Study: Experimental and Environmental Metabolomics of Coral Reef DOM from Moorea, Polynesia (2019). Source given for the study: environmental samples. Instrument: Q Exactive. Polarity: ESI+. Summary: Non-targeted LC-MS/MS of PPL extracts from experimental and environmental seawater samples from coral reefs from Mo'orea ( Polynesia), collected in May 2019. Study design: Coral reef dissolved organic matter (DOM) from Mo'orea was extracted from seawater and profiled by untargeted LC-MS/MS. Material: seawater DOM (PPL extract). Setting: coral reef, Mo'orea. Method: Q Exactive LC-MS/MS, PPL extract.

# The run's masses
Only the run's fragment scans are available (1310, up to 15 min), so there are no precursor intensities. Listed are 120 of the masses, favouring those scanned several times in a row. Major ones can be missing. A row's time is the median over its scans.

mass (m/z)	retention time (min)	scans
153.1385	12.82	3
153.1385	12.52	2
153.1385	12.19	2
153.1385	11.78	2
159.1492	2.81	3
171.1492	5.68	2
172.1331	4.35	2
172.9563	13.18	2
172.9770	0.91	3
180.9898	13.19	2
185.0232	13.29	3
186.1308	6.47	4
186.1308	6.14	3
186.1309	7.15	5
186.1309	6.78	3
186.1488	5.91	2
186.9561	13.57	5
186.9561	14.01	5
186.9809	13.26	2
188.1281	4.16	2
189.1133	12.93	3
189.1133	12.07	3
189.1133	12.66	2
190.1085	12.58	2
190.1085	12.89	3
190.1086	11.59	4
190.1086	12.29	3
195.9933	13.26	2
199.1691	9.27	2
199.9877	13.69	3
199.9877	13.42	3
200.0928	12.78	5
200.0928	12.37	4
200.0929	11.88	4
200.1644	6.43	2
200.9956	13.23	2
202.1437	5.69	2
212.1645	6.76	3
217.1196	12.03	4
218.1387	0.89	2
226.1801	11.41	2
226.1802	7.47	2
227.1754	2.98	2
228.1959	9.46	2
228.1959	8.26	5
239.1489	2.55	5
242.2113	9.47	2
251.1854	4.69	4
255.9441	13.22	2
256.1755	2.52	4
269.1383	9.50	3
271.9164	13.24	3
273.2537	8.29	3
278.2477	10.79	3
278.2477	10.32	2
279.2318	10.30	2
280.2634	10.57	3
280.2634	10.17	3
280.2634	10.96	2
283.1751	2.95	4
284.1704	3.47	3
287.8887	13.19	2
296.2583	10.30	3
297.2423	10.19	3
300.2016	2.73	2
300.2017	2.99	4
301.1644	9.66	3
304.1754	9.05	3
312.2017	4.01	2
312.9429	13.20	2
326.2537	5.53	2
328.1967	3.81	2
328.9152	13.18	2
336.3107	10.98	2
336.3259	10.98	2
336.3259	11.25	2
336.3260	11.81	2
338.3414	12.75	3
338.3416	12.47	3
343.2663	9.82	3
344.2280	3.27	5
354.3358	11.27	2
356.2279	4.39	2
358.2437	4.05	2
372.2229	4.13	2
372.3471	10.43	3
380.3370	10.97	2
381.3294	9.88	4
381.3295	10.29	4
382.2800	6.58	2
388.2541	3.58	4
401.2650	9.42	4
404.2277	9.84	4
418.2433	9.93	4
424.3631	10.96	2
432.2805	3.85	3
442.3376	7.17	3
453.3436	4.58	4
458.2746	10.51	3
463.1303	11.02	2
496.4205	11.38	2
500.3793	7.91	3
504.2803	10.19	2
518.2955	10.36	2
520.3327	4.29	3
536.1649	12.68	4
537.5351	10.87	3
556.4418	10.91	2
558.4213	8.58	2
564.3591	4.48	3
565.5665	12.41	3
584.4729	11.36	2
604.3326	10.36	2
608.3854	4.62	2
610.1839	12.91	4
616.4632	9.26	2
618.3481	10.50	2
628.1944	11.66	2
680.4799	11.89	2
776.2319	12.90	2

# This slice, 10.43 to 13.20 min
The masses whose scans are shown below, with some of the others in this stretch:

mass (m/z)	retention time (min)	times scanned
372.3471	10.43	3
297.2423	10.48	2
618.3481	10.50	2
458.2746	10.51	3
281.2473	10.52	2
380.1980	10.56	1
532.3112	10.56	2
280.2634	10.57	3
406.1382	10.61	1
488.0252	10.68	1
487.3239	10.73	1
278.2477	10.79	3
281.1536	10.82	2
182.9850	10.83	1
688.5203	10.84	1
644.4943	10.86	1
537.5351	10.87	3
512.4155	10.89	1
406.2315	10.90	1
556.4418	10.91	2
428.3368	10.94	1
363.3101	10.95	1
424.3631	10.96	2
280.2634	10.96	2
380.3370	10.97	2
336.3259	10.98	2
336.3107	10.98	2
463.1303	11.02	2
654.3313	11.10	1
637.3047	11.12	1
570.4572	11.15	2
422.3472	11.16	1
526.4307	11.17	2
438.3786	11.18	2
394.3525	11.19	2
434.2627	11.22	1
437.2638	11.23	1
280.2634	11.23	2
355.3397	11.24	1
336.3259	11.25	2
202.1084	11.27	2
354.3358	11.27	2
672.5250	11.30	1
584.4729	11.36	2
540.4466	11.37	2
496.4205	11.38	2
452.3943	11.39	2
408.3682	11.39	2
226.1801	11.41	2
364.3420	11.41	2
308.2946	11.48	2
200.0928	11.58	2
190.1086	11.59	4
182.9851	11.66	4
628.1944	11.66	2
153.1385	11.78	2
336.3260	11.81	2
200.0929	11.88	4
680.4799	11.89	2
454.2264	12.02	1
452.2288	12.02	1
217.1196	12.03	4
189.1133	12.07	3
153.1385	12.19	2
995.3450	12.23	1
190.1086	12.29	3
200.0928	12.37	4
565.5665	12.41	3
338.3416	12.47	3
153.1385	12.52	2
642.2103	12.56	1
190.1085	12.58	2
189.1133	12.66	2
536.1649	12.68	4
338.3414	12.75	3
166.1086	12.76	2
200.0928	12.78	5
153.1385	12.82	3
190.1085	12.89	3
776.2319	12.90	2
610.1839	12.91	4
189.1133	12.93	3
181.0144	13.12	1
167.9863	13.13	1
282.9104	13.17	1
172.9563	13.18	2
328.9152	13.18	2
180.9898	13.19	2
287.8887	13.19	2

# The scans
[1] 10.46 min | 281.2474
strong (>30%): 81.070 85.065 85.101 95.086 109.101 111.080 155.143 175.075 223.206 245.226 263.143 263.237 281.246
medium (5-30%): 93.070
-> The ion is C18H33O2+. Estimated probability 1.00.
Assigned peaks:
- m/z 81.070 C6H9+
- m/z 85.065 C5H9O+
- m/z 85.101 C6H13+
- m/z 93.070 C7H9+
- m/z 95.086 C7H11+
- m/z 109.101 C8H13+
- m/z 111.080 C7H11O+
- m/z 155.143 C10H19O+
- m/z 223.206 C15H27O+
- m/z 245.226 C18H29+
- m/z 263.237 C18H31O+
- m/z 281.246 precursor

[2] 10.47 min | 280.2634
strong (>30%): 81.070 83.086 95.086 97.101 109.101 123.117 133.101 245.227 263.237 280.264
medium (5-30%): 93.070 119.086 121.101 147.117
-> The ion is C18H34NO+. Estimated probability 0.99.
Assigned peaks:
- m/z 81.070 C6H9+
- m/z 83.086 C6H11+
- m/z 93.070 C7H9+
- m/z 95.086 C7H11+
- m/z 97.101 C7H13+
- m/z 109.101 C8H13+
- m/z 119.086 C9H11+
- m/z 121.101 C9H13+
- m/z 123.117 C9H15+
- m/z 133.101 C10H13+
- m/z 147.117 C11H15+
- m/z 245.227 C18H29+
- m/z 263.237 C18H31O+
- m/z 280.264 precursor

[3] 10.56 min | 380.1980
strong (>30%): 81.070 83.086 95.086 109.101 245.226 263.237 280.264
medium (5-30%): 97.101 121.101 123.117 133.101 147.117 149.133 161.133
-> Fragments with one fitting formula: 161.133 C12H17+, 149.133 C11H17+, 147.117 C11H15+, 133.101 C10H13+, 123.117 C9H15+, 121.101 C9H13+, 109.101 C8H13+, 97.101 C7H13+, 95.086 C7H11+, 83.086 C6H11+, 81.070 C6H9+.

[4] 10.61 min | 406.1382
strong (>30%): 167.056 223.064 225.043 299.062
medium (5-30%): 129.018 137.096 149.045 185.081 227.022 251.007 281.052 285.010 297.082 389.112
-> Reads as siloxane background ion. Estimated probability 0.95.

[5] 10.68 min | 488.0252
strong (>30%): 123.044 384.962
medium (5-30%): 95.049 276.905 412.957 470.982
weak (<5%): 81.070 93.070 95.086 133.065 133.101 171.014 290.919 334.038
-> Fragments with one fitting formula: 123.044 C7H7O2+, 95.049 C6H7O+.

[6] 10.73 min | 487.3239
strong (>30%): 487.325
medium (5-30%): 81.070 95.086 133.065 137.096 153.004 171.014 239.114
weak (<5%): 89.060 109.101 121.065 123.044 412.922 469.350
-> Ion C24H48NaO8+, likely [M+Na]+ of C24H48O8; structure open. This ion alone may not settle the call. Estimated probability 0.84.
Assigned peaks:
- m/z 81.070 C6H9+
- m/z 89.060 C4H9O2+
- m/z 95.086 C7H11+
- m/z 109.101 C8H13+
- m/z 121.065 C8H9O+
- m/z 123.044 C7H7O2+
- m/z 133.065 C9H9O+
- m/z 137.096 C9H13O+
- m/z 487.325 precursor

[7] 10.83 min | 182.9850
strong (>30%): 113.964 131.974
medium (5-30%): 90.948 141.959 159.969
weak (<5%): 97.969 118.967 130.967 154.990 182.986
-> Reads as inorganic or metal-containing ion. Estimated probability 0.80.

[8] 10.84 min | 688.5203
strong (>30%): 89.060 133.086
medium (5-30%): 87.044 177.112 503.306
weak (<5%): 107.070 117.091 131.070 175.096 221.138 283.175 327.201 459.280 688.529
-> Level 3: related to the [M+NH4]+ ion of Polidocanol, CCCCCCCCCCCCOCCOCCOCCOCCOCCOCCOCCOCCOCCO, with +C4H8O2 (+88.0524 Da). Ion C34H74NO12+, neutral C34H70O12. The formula is firmer than the structure.
Assigned peaks:
- m/z 87.044 C4H7O2+
- m/z 89.060 C4H9O2+
- m/z 107.070 C4H11O3+
- m/z 117.091 C6H13O2+
- m/z 131.070 C6H11O3+
- m/z 133.086 C6H13O3+
- m/z 175.096 C8H15O4+
- m/z 177.112 C8H17O4+
- m/z 221.138 C10H21O5+
- m/z 283.175 C12H27O7+
- m/z 327.201 C14H31O8+
- m/z 459.280 C20H43O11+
- m/z 503.306 C22H47O12+
- m/z 688.529 precursor

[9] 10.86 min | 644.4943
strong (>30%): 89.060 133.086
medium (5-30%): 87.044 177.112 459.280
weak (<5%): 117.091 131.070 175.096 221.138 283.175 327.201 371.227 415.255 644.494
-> Level 3: related to the [M+NH4]+ ion of Polidocanol, CCCCCCCCCCCCOCCOCCOCCOCCOCCOCCOCCOCCOCCO, with +C2H4O (+44.0262 Da). Formula C32H66O11, [M+NH4]+. The scaffold is a hypothesis.
Assigned peaks:
- m/z 87.044 C4H7O2+
- m/z 89.060 C4H9O2+
- m/z 117.091 C6H13O2+
- m/z 131.070 C6H11O3+
- m/z 133.086 C6H13O3+
- m/z 175.096 C8H15O4+
- m/z 177.112 C8H17O4+
- m/z 221.138 C10H21O5+
- m/z 283.175 C12H27O7+
- m/z 327.201 C14H31O8+
- m/z 371.227 C16H35O9+
- m/z 415.255 C18H39O10+
- m/z 459.280 C20H43O11+
- m/z 644.494 precursor

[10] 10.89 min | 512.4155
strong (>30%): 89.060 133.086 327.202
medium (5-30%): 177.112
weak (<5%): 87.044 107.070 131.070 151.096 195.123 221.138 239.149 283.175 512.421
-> Ion C26H58NO8+, likely [M+NH4]+ of C26H54O8; structure open. Estimated probability 0.96.
Assigned peaks:
- m/z 89.060 C4H9O2+
- m/z 133.086 C6H13O3+
- m/z 177.112 C8H17O4+
- m/z 239.149 C10H23O6+
- m/z 327.202 C14H31O8+
- m/z 512.421 precursor

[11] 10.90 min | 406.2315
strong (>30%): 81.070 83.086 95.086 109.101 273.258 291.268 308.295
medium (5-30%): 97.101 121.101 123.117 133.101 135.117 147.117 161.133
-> Fragments with one fitting formula: 161.133 C12H17+, 147.117 C11H15+, 135.117 C10H15+, 133.101 C10H13+, 123.117 C9H15+, 121.101 C9H13+, 109.101 C8H13+, 97.101 C7H13+, 95.086 C7H11+, 83.086 C6H11+, 81.070 C6H9+.

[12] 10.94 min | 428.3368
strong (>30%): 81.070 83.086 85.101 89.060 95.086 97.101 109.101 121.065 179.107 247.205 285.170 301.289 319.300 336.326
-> The ion is C24H46NO5+. Estimated probability 0.99.
Assigned peaks:
- m/z 81.070 C6H9+
- m/z 83.086 C6H11+
- m/z 85.101 C6H13+
- m/z 95.086 C7H11+
- m/z 97.101 C7H13+
- m/z 109.101 C8H13+
- m/z 121.065 C8H9O+
- m/z 179.107 C11H15O2+
- m/z 285.170 C15H25O5+
- m/z 301.289 C22H37+
- m/z 319.300 C22H39O+
- m/z 336.326 C22H42NO+

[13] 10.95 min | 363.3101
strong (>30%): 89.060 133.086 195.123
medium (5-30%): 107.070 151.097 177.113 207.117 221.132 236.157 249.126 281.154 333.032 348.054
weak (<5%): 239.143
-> Ion C20H43O5+, likely [M+H]+ of C20H42O5; structure open. Estimated probability 0.94. Likely class: Organooxygen compounds.
Assigned peaks:
- m/z 107.070 C4H11O3+
- m/z 151.097 C6H15O4+
- m/z 195.123 C8H19O5+

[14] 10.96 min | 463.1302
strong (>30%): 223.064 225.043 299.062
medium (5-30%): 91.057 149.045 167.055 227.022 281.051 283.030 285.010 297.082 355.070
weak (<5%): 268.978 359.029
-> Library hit: CC1CN(c2ccc(OC(F)(F)F)cc2)CC(C)N1S(=O)(=O)c1cccc2c1CC(C(=O)O)C2; C23H25F3N2O5S; [M+H-2H2O]+.
Assigned peaks:
- m/z 91.057 C4H11S+
- m/z 299.062 C16H9F2N2O2+
- m/z 359.029 C17H9F2N2O3S+

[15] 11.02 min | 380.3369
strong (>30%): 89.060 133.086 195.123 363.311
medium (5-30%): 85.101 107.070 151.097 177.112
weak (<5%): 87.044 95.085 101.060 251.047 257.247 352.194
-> Appears at about the same time as scan 13, and together they fit one molecule, C20H42O5, as [M+H]+ there and [M+NH4]+ here. Likely 3,6,9,12-Tetraoxatetracosan-1-ol, CCCCCCCCCCCCOCCOCCOCCOCCO or a close isomer (C20H42O5, [M+NH4]+). Estimated probability 0.83.
Assigned peaks:
- m/z 85.101 C6H13+
- m/z 107.070 C4H11O3+
- m/z 151.097 C6H15O4+
- m/z 195.123 C8H19O5+
- m/z 363.311 C20H43O5+

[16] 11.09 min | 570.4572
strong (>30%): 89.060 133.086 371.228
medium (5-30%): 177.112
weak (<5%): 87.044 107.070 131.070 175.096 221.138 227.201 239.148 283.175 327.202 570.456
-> Ion C29H64NO9+, likely [M+NH4]+ of C29H60O9; structure open. Estimated probability 0.96.
Structure candidates for C29H60O9 [M+NH4]+, most likely first:
- 26% CCCCCCCCCCCC(C)OCCOCCOCCOCCOCCOCCOCCOCCO
- 14% CCCCCCCCCCCCCOCCOCCOCCOCCOCCOCCOCCOCCO
- 4% CCCCCCCCCCC(CC)OCCOCCOCCOCCOCCOCCOCCOCCO (in silico)
- 3% CCCCCCC(CCCCCC)OCCOCCOCCOCCOCCOCCOCCOCCO (in silico)
- 53% something else
Assigned peaks:
- m/z 87.044 C4H7O2+
- m/z 89.060 C4H9O2+
- m/z 133.086 C6H13O3+
- m/z 177.112 C8H17O4+
- m/z 283.175 C12H27O7+
- m/z 371.228 C16H35O9+
- m/z 570.456 precursor

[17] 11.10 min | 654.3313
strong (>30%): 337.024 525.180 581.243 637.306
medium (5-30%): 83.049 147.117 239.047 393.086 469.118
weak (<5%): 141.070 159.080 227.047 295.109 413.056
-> Tentatively CC(C)(C)c1ccc(OP2(=O)OCC3(CO2)COP(=O)(Oc2ccc(C(C)(C)C)cc2C(C)(C)C)OC3)c(C(C)(C)C)c1 (C33H50O8P2, [M+NH4]+). Estimated probability 0.66. Likely class: Organic phosphoric acids and derivatives.
Structure candidates for C33H50O8P2 [M+NH4]+, most likely first:
- 66% CC(C)(C)c1ccc(OP2(=O)OCC3(CO2)COP(=O)(Oc2ccc(C(C)(C)C)cc2C(C)(C)C)OC3)c(C(C)(C)C)c1
- 34% something else
Assigned peaks:
- m/z 83.049 C5H7O+
- m/z 147.117 C11H15+
- m/z 239.047 C11H12O4P+
- m/z 337.024 C11H15O8P2+
- m/z 393.086 C15H23O8P2+
- m/z 469.118 C21H27O8P2+
- m/z 525.180 C25H35O8P2+
- m/z 581.243 C29H43O8P2+
- m/z 637.306 C33H51O8P2+

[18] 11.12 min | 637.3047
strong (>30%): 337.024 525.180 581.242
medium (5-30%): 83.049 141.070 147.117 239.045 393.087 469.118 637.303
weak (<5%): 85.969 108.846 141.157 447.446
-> Comes out with scan 17, and the two masses fit one molecule, C33H50O8P2, as [M+NH4]+ there and [M+H]+ here. The ion is then C33H51O8P2+.
Assigned peaks:
- m/z 83.049 C5H7O+
- m/z 141.070 C11H9+
- m/z 147.117 C11H15+
- m/z 239.045 C4H17O7P2+
- m/z 337.024 C11H15O8P2+
- m/z 393.087 C15H23O8P2+
- m/z 469.118 C21H27O8P2+
- m/z 525.180 C25H35O8P2+
- m/z 581.242 C29H43O8P2+
- m/z 637.303 precursor

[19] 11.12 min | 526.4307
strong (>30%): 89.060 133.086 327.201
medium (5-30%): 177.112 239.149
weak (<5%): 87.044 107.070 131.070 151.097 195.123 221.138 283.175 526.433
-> Ion C27H60NO8+, likely [M+NH4]+ of C27H56O8; structure open. Estimated probability 0.99. Likely class: Organooxygen compounds.
Structure candidates for C27H56O8 [M+NH4]+, most likely first:
- 19% CCCCCCCCCCCCCOCCOCCOCCOCCOCCOCCOCCO
- 10% CCCCCCCCCCCC(C)OCCOCCOCCOCCOCCOCCOCCO (in silico)
- 71% something else
Assigned peaks:
- m/z 239.149 C10H23O6+
- m/z 283.175 C12H27O7+
- m/z 327.201 C14H31O8+
- m/z 526.433 precursor

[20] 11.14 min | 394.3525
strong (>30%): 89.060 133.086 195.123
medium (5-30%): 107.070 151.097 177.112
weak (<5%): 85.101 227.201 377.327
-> Ion C21H48NO5+, likely [M+NH4]+ of C21H44O5; structure open. Estimated probability 0.98. Likely class: Organooxygen compounds.
Structure candidates for C21H44O5 [M+NH4]+, most likely first:
- 13% 2-[2-[2-(2-tridecoxyethoxy)ethoxy]ethoxy]ethanol, CCCCCCCCCCCCCOCCOCCOCCOCCO
- 6% 2-[2-[2-(2-tridecan-7-yloxyethoxy)ethoxy]ethoxy]ethanol, CCCCCCC(CCCCCC)OCCOCCOCCOCCO
- 4% CCCCCCCCCCCC(C)OCCOCCOCCOCCO (in silico)
- 77% something else
Assigned peaks:
- m/z 107.070 C4H11O3+
- m/z 151.097 C6H15O4+
- m/z 195.123 C8H19O5+

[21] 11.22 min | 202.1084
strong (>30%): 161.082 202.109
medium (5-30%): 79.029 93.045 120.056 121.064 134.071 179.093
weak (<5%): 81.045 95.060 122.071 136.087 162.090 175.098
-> The ion is C10H12N5+. Estimated probability 0.99.
Assigned peaks:
- m/z 79.029 C4H3N2+
- m/z 93.045 C5H5N2+
- m/z 120.056 C6H6N3+
- m/z 134.071 C7H8N3+
- m/z 161.082 C8H9N4+
- m/z 202.109 precursor

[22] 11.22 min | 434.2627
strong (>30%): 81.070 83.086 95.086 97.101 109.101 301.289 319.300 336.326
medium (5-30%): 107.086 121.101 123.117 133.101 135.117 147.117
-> Fragments with one fitting formula: 147.117 C11H15+, 135.117 C10H15+, 133.101 C10H13+, 123.117 C9H15+, 121.101 C9H13+, 109.101 C8H13+, 107.086 C8H11+, 97.101 C7H13+, 95.086 C7H11+, 83.086 C6H11+, 81.070 C6H9+.

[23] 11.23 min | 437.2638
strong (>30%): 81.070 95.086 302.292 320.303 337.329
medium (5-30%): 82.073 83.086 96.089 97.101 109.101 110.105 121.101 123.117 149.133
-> Fragments with one fitting formula: 149.133 C11H17+, 123.117 C9H15+, 121.101 C9H13+, 109.101 C8H13+, 97.101 C7H13+, 95.086 C7H11+, 83.086 C6H11+, 81.070 C6H9+.

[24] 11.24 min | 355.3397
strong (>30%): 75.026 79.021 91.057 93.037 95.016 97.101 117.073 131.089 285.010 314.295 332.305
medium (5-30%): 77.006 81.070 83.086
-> Fragments with one fitting formula: 97.101 C7H13+, 83.086 C6H11+, 81.070 C6H9+.

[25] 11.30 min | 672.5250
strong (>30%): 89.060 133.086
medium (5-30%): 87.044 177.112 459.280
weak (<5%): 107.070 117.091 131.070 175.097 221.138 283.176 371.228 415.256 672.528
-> Ion C34H74NO11+, likely [M+NH4]+ of C34H70O11; structure open. Estimated probability 0.93.
Structure candidates for C34H70O11 [M+NH4]+, most likely first:
- 28% CCCCCCCCCCCCCCOCCOCCOCCOCCOCCOCCOCCOCCOCCOCCO
- 5% CCCCCCCCCCCCC(C)OCCOCCOCCOCCOCCOCCOCCOCCOCCOCCO (in silico)
- 67% something else
Assigned peaks:
- m/z 87.044 C4H7O2+
- m/z 89.060 C4H9O2+
- m/z 133.086 C6H13O3+
- m/z 177.112 C8H17O4+
- m/z 459.280 C20H43O11+
- m/z 672.528 precursor

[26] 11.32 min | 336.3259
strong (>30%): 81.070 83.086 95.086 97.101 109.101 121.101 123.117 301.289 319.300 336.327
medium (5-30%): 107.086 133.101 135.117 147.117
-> Ion C22H42NO+, likely [M+H]+ of C22H41NO; structure open. Estimated probability 0.95.
Assigned peaks:
- m/z 81.070 C6H9+
- m/z 83.086 C6H11+
- m/z 95.086 C7H11+
- m/z 97.101 C7H13+
- m/z 107.086 C8H11+
- m/z 109.101 C8H13+
- m/z 121.101 C9H13+
- m/z 123.117 C9H15+
- m/z 133.101 C10H13+
- m/z 135.117 C10H15+
- m/z 147.117 C11H15+
- m/z 301.289 C22H37+
- m/z 319.300 C22H39O+
- m/z 336.327 precursor

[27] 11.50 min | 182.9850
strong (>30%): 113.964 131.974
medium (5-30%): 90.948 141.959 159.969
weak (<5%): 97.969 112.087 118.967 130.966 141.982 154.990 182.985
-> Reads as inorganic or metal-containing ion. Estimated probability 0.80.

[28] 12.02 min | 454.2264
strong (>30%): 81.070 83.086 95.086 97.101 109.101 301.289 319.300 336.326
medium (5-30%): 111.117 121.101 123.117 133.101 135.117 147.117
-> Fragments with one fitting formula: 147.117 C11H15+, 135.117 C10H15+, 133.101 C10H13+, 123.117 C9H15+, 121.101 C9H13+, 111.117 C8H15+, 109.101 C8H13+, 97.101 C7H13+, 95.086 C7H11+, 83.086 C6H11+, 81.070 C6H9+.

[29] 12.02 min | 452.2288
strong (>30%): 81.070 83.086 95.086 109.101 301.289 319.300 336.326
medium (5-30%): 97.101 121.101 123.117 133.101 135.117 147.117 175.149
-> Fragments with one fitting formula: 147.117 C11H15+, 135.117 C10H15+, 133.101 C10H13+, 123.117 C9H15+, 121.101 C9H13+, 109.101 C8H13+, 97.101 C7H13+, 95.086 C7H11+, 83.086 C6H11+, 81.070 C6H9+.

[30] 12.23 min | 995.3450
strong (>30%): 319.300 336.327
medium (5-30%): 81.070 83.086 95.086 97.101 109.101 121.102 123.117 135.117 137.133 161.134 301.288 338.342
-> Fragments with one fitting formula: 137.133 C10H17+, 135.117 C10H15+, 123.117 C9H15+, 121.102 C9H13+, 109.101 C8H13+, 97.101 C7H13+, 95.086 C7H11+, 83.086 C6H11+, 81.070 C6H9+.

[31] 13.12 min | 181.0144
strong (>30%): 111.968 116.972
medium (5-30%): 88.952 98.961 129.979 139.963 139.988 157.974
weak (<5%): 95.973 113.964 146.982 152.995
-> Reads as inorganic or metal-containing ion. Estimated probability 0.80.

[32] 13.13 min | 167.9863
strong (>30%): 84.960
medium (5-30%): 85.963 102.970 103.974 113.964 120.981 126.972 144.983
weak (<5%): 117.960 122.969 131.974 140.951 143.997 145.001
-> Reads as inorganic or metal-containing ion. Estimated probability 0.80.

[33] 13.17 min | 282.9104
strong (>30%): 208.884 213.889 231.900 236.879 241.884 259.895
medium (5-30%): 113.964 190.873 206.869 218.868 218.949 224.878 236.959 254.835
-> Reads as inorganic or metal-containing ion. Estimated probability 0.80.

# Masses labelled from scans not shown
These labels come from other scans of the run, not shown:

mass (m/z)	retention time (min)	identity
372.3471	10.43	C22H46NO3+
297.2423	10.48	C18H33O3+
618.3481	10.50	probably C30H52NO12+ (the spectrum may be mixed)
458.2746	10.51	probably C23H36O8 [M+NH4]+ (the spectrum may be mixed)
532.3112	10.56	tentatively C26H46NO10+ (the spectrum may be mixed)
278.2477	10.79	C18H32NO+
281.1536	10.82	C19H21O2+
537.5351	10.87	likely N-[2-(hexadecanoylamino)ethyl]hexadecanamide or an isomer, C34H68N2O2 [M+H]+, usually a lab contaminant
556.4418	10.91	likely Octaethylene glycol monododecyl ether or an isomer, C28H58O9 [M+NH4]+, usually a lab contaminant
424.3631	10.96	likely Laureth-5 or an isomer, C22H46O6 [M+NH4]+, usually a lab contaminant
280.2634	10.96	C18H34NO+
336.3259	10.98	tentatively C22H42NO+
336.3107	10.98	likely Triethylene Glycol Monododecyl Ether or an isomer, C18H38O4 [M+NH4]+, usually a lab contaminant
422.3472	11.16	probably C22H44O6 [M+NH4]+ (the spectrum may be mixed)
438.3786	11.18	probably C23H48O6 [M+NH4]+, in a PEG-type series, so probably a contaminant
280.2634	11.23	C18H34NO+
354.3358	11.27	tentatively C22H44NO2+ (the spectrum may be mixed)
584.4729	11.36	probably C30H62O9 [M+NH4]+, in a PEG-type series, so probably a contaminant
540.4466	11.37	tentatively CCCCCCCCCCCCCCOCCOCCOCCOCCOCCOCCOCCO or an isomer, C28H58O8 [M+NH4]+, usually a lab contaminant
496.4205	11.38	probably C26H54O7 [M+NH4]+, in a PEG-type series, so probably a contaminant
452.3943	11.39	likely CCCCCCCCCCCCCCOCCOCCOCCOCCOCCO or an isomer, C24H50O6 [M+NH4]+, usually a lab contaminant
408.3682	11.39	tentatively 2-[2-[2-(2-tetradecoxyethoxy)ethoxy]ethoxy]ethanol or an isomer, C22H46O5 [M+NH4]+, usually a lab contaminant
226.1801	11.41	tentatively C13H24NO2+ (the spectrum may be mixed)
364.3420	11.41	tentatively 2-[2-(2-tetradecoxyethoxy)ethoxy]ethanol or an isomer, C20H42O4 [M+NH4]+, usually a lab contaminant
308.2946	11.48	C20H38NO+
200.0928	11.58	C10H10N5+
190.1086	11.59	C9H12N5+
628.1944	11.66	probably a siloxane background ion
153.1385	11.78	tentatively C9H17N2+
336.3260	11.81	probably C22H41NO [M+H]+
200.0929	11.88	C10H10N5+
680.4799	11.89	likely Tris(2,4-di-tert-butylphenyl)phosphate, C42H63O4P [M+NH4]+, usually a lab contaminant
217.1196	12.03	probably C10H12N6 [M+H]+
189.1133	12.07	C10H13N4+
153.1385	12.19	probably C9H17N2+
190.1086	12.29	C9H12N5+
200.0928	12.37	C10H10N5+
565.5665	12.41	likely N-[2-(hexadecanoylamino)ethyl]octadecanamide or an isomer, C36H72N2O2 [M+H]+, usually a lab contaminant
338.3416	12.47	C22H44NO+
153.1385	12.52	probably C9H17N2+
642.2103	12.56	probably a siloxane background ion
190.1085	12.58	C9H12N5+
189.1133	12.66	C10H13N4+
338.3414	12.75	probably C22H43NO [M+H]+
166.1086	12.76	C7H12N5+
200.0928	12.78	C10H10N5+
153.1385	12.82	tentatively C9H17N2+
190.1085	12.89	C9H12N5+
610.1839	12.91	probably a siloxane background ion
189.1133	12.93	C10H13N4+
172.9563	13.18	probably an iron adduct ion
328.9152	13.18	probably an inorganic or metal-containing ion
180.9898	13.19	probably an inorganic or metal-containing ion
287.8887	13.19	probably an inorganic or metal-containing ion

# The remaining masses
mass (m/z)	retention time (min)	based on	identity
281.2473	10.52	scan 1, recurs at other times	C18H33O2+ (perhaps background, or a peak's tail)
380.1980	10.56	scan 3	unknown
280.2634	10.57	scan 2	C18H34NO+
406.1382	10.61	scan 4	probably a siloxane background ion
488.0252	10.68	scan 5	unknown
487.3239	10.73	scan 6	probably C24H48O8 [M+Na]+
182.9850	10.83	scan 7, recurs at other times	probably an inorganic or metal-containing ion (perhaps background, or a peak's tail)
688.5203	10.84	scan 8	probably C34H70O12 [M+NH4]+, in a PEG-type series, so probably a contaminant
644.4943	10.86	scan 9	probably C32H66O11 [M+NH4]+, in a PEG-type series, so probably a contaminant
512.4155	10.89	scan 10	probably C26H54O8 [M+NH4]+, in a PEG-type series, so probably a contaminant
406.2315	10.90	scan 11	unknown
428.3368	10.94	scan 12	C24H46NO5+
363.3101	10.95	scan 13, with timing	probably [M+H]+ of the molecule that gives 380.3370 (likely 3,6,9,12-Tetraoxatetracosan-1-ol or an isomer), usually a lab contaminant
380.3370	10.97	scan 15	likely 3,6,9,12-Tetraoxatetracosan-1-ol or an isomer, C20H42O5 [M+NH4]+, usually a lab contaminant
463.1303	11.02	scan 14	putatively CC1CN(c2ccc(OC(F)(F)F)cc2)CC(C)N1S(=O)(=O)c1cccc2c1CC(C(=O)O)C2, C23H25F3N2O5S [M+H-2H2O]+
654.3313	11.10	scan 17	tentatively CC(C)(C)c1ccc(OP2(=O)OCC3(CO2)COP(=O)(Oc2ccc(C(C)(C)C)cc2C(C)(C)C)OC3)c(C(C)(C)C)c1, C33H50O8P2 [M+NH4]+, usually a lab contaminant
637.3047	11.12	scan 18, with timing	probably [M+H]+ of the molecule that gives 654.3313 (C33H50O8P2), usually a lab contaminant
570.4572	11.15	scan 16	probably C29H60O9 [M+NH4]+, in a PEG-type series, so probably a contaminant
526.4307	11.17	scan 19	probably C27H56O8 [M+NH4]+, in a PEG-type series, so probably a contaminant
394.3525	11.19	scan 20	probably C21H44O5 [M+NH4]+, in a PEG-type series, so probably a contaminant
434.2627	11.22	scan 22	unknown
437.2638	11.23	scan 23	unknown
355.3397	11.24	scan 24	unknown
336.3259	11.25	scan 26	probably C22H41NO [M+H]+
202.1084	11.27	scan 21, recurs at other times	C10H12N5+ (perhaps background, or a peak's tail)
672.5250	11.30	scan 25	probably C34H70O11 [M+NH4]+, in a PEG-type series, so probably a contaminant
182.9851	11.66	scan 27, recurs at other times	probably an inorganic or metal-containing ion (perhaps background, or a peak's tail)
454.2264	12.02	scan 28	unknown
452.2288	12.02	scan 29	unknown
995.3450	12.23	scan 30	unknown
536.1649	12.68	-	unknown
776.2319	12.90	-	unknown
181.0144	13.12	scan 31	probably an inorganic or metal-containing ion
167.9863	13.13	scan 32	probably an inorganic or metal-containing ion
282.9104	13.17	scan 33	probably an inorganic or metal-containing ion

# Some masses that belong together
- At 10.97 min, 2 masses probably come from one molecule, likely 3,6,9,12-Tetraoxatetracosan-1-ol or an isomer (C20H42O5), usually a lab contaminant: 380.3370 [M+NH4]+ and 363.3101 [M+H]+.
- At 11.10 min, 2 masses probably come from one molecule, tentatively CC(C)(C)c1ccc(OP2(=O)OCC3(CO2)COP(=O)(Oc2ccc(C(C)(C)C)cc2C(C)(C)C)OC3)c(C(C)(C)C)c1 (C33H50O8P2), usually a lab contaminant: 654.3313 [M+NH4]+ and 637.3047 [M+H]+.